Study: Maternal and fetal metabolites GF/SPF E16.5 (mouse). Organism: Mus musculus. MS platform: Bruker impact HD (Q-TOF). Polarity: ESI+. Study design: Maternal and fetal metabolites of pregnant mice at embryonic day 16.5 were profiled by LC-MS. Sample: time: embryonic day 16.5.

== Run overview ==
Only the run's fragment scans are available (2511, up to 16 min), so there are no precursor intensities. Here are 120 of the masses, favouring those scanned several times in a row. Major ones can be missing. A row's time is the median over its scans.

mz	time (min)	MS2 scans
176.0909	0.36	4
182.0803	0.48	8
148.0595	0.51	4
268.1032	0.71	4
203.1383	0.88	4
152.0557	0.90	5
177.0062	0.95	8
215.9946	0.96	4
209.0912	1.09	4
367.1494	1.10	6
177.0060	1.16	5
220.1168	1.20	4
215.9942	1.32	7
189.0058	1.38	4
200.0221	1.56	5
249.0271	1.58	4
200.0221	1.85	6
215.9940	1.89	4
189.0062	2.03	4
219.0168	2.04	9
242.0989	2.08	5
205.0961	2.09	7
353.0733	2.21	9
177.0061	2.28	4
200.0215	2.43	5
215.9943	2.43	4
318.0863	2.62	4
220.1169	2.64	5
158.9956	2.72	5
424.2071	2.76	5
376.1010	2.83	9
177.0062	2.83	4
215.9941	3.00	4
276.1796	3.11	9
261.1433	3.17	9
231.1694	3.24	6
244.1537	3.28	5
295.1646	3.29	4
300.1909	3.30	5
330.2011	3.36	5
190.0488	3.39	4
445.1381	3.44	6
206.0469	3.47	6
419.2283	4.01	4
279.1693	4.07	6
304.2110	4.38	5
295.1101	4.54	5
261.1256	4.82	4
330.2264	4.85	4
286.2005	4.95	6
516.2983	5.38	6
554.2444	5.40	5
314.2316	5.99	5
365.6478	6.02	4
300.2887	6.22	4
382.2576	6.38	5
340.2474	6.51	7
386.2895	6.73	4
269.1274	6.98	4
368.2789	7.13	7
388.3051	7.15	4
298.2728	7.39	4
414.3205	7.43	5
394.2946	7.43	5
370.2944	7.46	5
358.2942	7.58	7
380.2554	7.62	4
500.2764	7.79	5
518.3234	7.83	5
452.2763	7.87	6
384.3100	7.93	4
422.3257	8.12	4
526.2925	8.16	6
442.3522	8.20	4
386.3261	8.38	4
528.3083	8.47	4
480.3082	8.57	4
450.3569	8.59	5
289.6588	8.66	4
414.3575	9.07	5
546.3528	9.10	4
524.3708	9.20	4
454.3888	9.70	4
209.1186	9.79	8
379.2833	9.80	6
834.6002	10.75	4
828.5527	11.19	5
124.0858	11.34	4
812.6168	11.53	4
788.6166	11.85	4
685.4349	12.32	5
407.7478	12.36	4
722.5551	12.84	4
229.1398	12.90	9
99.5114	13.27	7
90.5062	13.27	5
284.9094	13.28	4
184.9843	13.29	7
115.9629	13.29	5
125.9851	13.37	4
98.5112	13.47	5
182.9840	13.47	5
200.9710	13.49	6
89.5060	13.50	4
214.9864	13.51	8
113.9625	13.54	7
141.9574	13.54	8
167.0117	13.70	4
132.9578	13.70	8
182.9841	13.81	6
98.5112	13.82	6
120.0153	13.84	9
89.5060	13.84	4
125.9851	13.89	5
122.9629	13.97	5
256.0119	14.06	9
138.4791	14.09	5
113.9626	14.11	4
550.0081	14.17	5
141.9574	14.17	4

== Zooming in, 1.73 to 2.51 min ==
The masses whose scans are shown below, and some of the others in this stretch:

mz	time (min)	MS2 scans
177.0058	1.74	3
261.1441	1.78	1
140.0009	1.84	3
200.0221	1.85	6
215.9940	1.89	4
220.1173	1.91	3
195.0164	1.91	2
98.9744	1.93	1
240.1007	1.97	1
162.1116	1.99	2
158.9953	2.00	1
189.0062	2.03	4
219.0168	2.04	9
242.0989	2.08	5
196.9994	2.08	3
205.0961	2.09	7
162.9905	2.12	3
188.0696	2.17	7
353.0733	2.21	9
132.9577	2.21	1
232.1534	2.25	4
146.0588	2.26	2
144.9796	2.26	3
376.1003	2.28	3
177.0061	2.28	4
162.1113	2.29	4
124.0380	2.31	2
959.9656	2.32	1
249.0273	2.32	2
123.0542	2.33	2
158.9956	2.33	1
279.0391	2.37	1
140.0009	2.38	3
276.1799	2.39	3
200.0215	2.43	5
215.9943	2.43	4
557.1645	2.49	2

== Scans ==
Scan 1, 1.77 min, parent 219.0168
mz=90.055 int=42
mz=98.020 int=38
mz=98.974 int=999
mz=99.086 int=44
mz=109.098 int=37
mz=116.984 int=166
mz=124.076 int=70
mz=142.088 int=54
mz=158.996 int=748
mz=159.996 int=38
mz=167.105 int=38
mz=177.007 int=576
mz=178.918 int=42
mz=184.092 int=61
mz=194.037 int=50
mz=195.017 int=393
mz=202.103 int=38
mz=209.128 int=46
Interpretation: Reads as metal adduct ion. Estimated probability 0.79.

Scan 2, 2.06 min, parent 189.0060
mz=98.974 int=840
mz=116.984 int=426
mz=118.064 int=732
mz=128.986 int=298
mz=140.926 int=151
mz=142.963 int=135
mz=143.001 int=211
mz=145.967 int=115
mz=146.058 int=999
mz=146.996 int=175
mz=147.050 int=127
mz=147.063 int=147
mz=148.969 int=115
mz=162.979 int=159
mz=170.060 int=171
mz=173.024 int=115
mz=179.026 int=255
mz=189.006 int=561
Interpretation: Mass differences fit C2H2O to 146.996, C2H6O to 142.963.

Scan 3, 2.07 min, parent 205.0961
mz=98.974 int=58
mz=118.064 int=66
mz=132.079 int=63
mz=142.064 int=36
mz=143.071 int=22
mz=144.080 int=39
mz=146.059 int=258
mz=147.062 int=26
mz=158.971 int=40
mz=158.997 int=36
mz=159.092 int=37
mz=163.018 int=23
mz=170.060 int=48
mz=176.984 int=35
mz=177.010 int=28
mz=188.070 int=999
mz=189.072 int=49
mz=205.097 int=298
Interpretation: Level 3: C11H12N2O2 | [M+H]+ | Tryptophan or isomer | C(=O)(O)C(N)Cc1c[nH]c2ccccc12 The spectrum does not separate it from O=C(O)CNCc1c[nH]c2ccccc12. Class: Organoheterocyclic compounds > Indoles and derivatives.
Peaks: 205.097 C11H13N2O2+ (precursor); 188.070 C11H10NO2+; 170.060 C11H8NO+; 159.092 C10H11N2+; 146.059 C9H8NO+; 144.080 C10H10N+; 132.079 C9H10N+; 118.064 C8H8N+

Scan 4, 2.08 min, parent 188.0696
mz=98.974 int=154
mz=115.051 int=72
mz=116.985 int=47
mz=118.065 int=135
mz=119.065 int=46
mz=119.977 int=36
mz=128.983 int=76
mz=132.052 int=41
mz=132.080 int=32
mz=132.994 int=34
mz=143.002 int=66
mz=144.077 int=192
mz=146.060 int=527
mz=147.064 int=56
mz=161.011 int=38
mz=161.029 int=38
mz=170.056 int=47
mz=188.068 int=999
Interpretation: Appears at about the same time as scan 3, and together they fit one molecule, C11H12N2O2, as [M+H]+ there and [M+H-NH3]+ here. That would make the ion C11H10NO2+.
Peaks: 188.068 C11H10NO2+ (precursor); 146.060 C9H8NO+; 132.080 C9H10N+; 118.065 C8H8N+

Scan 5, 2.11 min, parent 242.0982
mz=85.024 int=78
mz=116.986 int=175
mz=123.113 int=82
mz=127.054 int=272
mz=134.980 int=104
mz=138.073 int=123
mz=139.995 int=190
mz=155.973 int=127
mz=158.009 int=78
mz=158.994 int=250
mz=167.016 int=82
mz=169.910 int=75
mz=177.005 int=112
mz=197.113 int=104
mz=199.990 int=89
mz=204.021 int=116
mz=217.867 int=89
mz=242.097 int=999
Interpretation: Small ions: 127.054 C10H7+.

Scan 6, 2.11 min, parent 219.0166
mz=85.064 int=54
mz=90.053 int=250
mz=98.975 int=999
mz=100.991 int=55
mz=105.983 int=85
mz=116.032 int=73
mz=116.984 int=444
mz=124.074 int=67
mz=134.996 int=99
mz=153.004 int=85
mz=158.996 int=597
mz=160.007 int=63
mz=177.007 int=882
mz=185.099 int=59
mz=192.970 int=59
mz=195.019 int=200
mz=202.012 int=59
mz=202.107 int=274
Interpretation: Reads as metal adduct ion. Estimated probability 0.79.

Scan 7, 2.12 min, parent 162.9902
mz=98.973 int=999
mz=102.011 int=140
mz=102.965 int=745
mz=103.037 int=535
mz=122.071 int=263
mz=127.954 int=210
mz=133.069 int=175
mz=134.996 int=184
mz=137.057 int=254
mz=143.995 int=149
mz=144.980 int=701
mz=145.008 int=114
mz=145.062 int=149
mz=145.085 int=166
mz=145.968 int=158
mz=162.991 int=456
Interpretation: Reads as inorganic or metal-containing ion. This scan alone may not settle the call. Estimated probability 0.78.

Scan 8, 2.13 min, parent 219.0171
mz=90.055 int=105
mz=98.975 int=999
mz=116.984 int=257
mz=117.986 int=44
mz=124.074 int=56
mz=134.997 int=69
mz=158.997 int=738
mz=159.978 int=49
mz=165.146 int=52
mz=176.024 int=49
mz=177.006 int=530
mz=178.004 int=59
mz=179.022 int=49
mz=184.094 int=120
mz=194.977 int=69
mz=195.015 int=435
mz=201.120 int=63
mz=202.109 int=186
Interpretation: Reads as metal adduct ion. Estimated probability 0.79.

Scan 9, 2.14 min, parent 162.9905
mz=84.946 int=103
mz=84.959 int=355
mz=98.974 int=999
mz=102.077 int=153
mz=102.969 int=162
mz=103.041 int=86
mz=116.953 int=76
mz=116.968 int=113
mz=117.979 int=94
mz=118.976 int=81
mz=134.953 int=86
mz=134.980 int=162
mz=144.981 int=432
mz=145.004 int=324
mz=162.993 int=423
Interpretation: Reads as inorganic or metal-containing ion. Estimated probability 0.80.

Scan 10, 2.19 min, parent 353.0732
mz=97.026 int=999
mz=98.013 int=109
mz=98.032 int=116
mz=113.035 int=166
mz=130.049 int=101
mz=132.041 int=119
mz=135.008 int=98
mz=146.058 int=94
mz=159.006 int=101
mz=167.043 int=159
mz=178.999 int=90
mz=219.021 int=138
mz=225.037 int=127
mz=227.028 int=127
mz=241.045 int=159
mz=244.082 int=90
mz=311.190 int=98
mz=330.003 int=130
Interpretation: Tentative formulas, best first: C16H12F3N2O4+ 0.18. Small ions: 130.049 C5H8NO3+.

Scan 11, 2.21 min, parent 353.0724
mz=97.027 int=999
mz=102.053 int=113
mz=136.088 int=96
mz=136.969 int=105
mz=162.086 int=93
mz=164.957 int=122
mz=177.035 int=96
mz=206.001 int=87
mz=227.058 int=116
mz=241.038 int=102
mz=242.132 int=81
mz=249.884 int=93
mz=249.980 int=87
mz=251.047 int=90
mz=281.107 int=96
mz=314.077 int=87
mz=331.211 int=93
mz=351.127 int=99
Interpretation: Tentative formulas, best first: C14H17N4O3S2+ 0.15. Small ions: 102.053 C4H8NO2+.

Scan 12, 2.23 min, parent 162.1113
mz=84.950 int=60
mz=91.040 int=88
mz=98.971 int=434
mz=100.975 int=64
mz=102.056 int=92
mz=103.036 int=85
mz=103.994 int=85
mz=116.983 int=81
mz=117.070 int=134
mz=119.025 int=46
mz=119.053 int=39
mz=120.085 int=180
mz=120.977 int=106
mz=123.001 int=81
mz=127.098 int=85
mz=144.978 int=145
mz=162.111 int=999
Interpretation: Mass differences fit C3H9N to 103.036. Small ions: 102.056 C4H8NO2+.

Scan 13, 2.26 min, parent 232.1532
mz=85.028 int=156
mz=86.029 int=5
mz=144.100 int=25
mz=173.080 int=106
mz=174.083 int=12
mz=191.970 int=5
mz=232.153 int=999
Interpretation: [M+H]+ of CAR 4:0, C11H21NO4; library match, given at the level the spectrum supports. The spectrum gives chain length, not branching or attachment site. (acylcarnitine).
Peaks: 232.153 C11H22NO4+ (precursor); 173.080 C8H13O4+; 144.100 C7H14NO2+; 85.028 C4H5O2+

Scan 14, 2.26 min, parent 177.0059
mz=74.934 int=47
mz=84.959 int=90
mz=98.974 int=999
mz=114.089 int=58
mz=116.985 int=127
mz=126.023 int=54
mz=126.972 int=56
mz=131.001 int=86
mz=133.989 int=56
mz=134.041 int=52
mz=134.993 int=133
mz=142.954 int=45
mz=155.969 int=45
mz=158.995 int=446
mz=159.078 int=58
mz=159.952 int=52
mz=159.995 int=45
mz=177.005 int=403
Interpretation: Reads as inorganic or metal-containing ion. Estimated probability 0.80.

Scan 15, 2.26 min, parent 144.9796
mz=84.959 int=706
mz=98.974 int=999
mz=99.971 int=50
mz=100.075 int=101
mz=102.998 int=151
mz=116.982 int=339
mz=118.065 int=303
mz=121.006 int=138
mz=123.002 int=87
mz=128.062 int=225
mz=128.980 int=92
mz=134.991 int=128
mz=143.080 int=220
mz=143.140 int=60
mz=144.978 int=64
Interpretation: Reads as inorganic or metal-containing ion. Estimated probability 0.80.

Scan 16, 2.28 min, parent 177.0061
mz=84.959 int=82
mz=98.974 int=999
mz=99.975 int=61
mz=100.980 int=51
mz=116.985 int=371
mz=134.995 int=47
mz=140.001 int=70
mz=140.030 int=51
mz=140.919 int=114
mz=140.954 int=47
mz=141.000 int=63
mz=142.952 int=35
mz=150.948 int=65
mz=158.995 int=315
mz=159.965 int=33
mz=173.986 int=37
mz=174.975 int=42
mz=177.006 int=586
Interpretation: Reads as inorganic or metal-containing ion. Estimated probability 0.80.

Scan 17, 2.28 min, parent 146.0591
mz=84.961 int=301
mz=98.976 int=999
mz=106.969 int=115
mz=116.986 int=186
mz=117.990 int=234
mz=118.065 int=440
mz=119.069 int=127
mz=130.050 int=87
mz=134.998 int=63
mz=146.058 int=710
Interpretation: Best ion formula, uncertain: C9H8NO+. May be an in-source fragment. Much of the strong signal is not assigned to this ion.

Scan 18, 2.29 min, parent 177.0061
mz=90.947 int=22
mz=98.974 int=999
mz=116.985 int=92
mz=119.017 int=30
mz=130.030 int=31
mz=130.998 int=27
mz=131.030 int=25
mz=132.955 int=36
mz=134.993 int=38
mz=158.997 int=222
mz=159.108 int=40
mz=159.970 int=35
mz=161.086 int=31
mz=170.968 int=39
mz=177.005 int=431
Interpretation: Reads as inorganic or metal-containing ion. Estimated probability 0.80.

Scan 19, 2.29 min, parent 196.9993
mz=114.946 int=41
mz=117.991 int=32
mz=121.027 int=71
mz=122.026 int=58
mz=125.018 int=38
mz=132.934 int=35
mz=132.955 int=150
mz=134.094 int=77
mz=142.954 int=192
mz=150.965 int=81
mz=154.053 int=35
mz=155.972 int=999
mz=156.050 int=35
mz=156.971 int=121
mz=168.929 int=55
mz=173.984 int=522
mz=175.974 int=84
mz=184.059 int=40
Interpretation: Reads as inorganic or metal-containing ion. Estimated probability 0.80.

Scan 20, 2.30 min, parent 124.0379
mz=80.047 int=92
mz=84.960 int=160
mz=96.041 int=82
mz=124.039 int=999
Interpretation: Best ion formula, uncertain: C6H6NO2+. This scan alone may not settle the call.

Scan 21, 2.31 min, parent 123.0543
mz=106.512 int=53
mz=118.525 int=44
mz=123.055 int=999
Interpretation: Best ion formula, uncertain: C6H7N2O+. This scan alone may not settle the call.

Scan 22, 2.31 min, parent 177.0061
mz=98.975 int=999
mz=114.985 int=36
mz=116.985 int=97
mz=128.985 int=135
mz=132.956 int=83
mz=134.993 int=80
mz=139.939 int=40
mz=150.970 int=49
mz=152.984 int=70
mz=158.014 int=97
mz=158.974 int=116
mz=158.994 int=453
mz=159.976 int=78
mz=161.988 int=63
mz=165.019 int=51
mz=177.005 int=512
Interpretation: Reads as inorganic or metal-containing ion. Estimated probability 0.80.

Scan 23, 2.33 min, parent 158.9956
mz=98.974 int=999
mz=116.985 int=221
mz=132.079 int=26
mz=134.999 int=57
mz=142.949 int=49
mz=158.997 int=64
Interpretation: Reads as inorganic or metal-containing ion. Estimated probability 0.80.

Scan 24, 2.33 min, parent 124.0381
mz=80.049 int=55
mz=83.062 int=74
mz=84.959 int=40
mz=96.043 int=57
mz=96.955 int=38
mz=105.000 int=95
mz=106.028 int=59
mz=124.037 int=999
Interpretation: Best ion formula, uncertain: C6H6NO2+.

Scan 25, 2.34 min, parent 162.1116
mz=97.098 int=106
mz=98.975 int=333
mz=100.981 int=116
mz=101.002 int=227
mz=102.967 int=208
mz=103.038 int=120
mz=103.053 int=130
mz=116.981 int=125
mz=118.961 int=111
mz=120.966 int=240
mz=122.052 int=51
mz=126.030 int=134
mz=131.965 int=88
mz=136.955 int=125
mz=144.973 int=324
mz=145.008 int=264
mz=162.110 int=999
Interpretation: Mass differences fit C3H9N to 103.038. Small ions: 103.038 C4H7O3+.

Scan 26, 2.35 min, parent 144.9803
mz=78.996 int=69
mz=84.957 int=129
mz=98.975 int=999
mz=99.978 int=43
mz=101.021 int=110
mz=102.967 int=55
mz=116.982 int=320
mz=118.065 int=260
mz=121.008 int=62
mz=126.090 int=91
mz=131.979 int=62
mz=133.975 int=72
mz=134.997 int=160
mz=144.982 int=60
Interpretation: Reads as inorganic or metal-containing ion. Estimated probability 0.80.

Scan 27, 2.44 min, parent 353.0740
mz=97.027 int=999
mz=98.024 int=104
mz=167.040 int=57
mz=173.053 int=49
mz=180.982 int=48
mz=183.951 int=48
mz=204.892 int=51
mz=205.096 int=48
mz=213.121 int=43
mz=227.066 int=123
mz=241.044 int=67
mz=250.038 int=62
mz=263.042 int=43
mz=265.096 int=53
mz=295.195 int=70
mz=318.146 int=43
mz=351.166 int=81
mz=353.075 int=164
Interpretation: Best ion formula, uncertain: C11H18N2O9P+. Estimated probability 0.68.
Peaks: 353.075 C11H18N2O9P+ (precursor); 263.042 C8H12N2O6P+; 213.121 C10H17N2O3+; 205.096 C9H18O3P+; 98.024 C4H4NO2+; 97.027 C5H5O2+

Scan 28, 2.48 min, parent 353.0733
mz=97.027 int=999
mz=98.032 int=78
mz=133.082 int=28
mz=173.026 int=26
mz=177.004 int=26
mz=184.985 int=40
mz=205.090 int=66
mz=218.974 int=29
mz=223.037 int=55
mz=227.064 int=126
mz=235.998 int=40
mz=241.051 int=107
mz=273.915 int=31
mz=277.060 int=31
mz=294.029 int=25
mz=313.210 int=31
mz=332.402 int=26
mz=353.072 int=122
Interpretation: Tentative formulas, best first: C16H12F3N2O4+ 0.14.

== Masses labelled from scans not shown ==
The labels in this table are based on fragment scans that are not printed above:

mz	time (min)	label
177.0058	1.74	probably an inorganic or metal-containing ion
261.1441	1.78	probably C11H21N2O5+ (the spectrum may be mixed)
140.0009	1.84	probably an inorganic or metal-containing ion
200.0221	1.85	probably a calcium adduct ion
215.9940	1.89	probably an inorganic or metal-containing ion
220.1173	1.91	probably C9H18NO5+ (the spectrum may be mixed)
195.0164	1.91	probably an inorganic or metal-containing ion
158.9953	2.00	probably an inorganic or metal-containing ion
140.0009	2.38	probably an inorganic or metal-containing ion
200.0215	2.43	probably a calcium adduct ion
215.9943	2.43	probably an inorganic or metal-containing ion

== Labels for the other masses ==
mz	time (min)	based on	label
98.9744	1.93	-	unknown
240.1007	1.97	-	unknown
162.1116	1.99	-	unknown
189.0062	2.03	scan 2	unknown
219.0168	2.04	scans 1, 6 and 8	probably a metal adduct ion
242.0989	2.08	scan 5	unknown
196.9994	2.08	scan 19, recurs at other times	probably an inorganic or metal-containing ion (perhaps background, or a peak's tail)
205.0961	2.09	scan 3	tentatively Tryptophan or an isomer, C11H12N2O2 [M+H]+
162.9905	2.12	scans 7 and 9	probably an inorganic or metal-containing ion
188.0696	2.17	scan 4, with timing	probably [M+H-NH3]+ of the molecule that gives 205.0961 (tentatively Tryptophan or an isomer)
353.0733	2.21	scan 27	tentatively C11H18N2O9P+
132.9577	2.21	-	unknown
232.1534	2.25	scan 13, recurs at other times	putatively CAR 4:0, C11H21NO4 [M+H]+ (perhaps background, or a peak's tail)
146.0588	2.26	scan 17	tentatively C9H8NO+ (the spectrum may be mixed)
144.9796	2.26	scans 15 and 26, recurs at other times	probably an inorganic or metal-containing ion (perhaps background, or a peak's tail)
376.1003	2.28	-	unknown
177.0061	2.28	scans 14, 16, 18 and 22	probably an inorganic or metal-containing ion
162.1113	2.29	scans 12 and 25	unknown
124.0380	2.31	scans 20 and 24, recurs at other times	tentatively C6H6NO2+ (perhaps background, or a peak's tail)
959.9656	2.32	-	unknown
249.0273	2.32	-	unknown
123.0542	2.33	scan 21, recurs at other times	tentatively C6H7N2O+ (perhaps background, or a peak's tail)
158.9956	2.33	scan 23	probably an inorganic or metal-containing ion
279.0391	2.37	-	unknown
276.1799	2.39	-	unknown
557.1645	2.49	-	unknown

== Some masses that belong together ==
- At 2.09 min, 2 masses probably come from one molecule, tentatively Tryptophan or an isomer (C11H12N2O2): 205.0961 [M+H]+ and 188.0696 [M+H-NH3]+.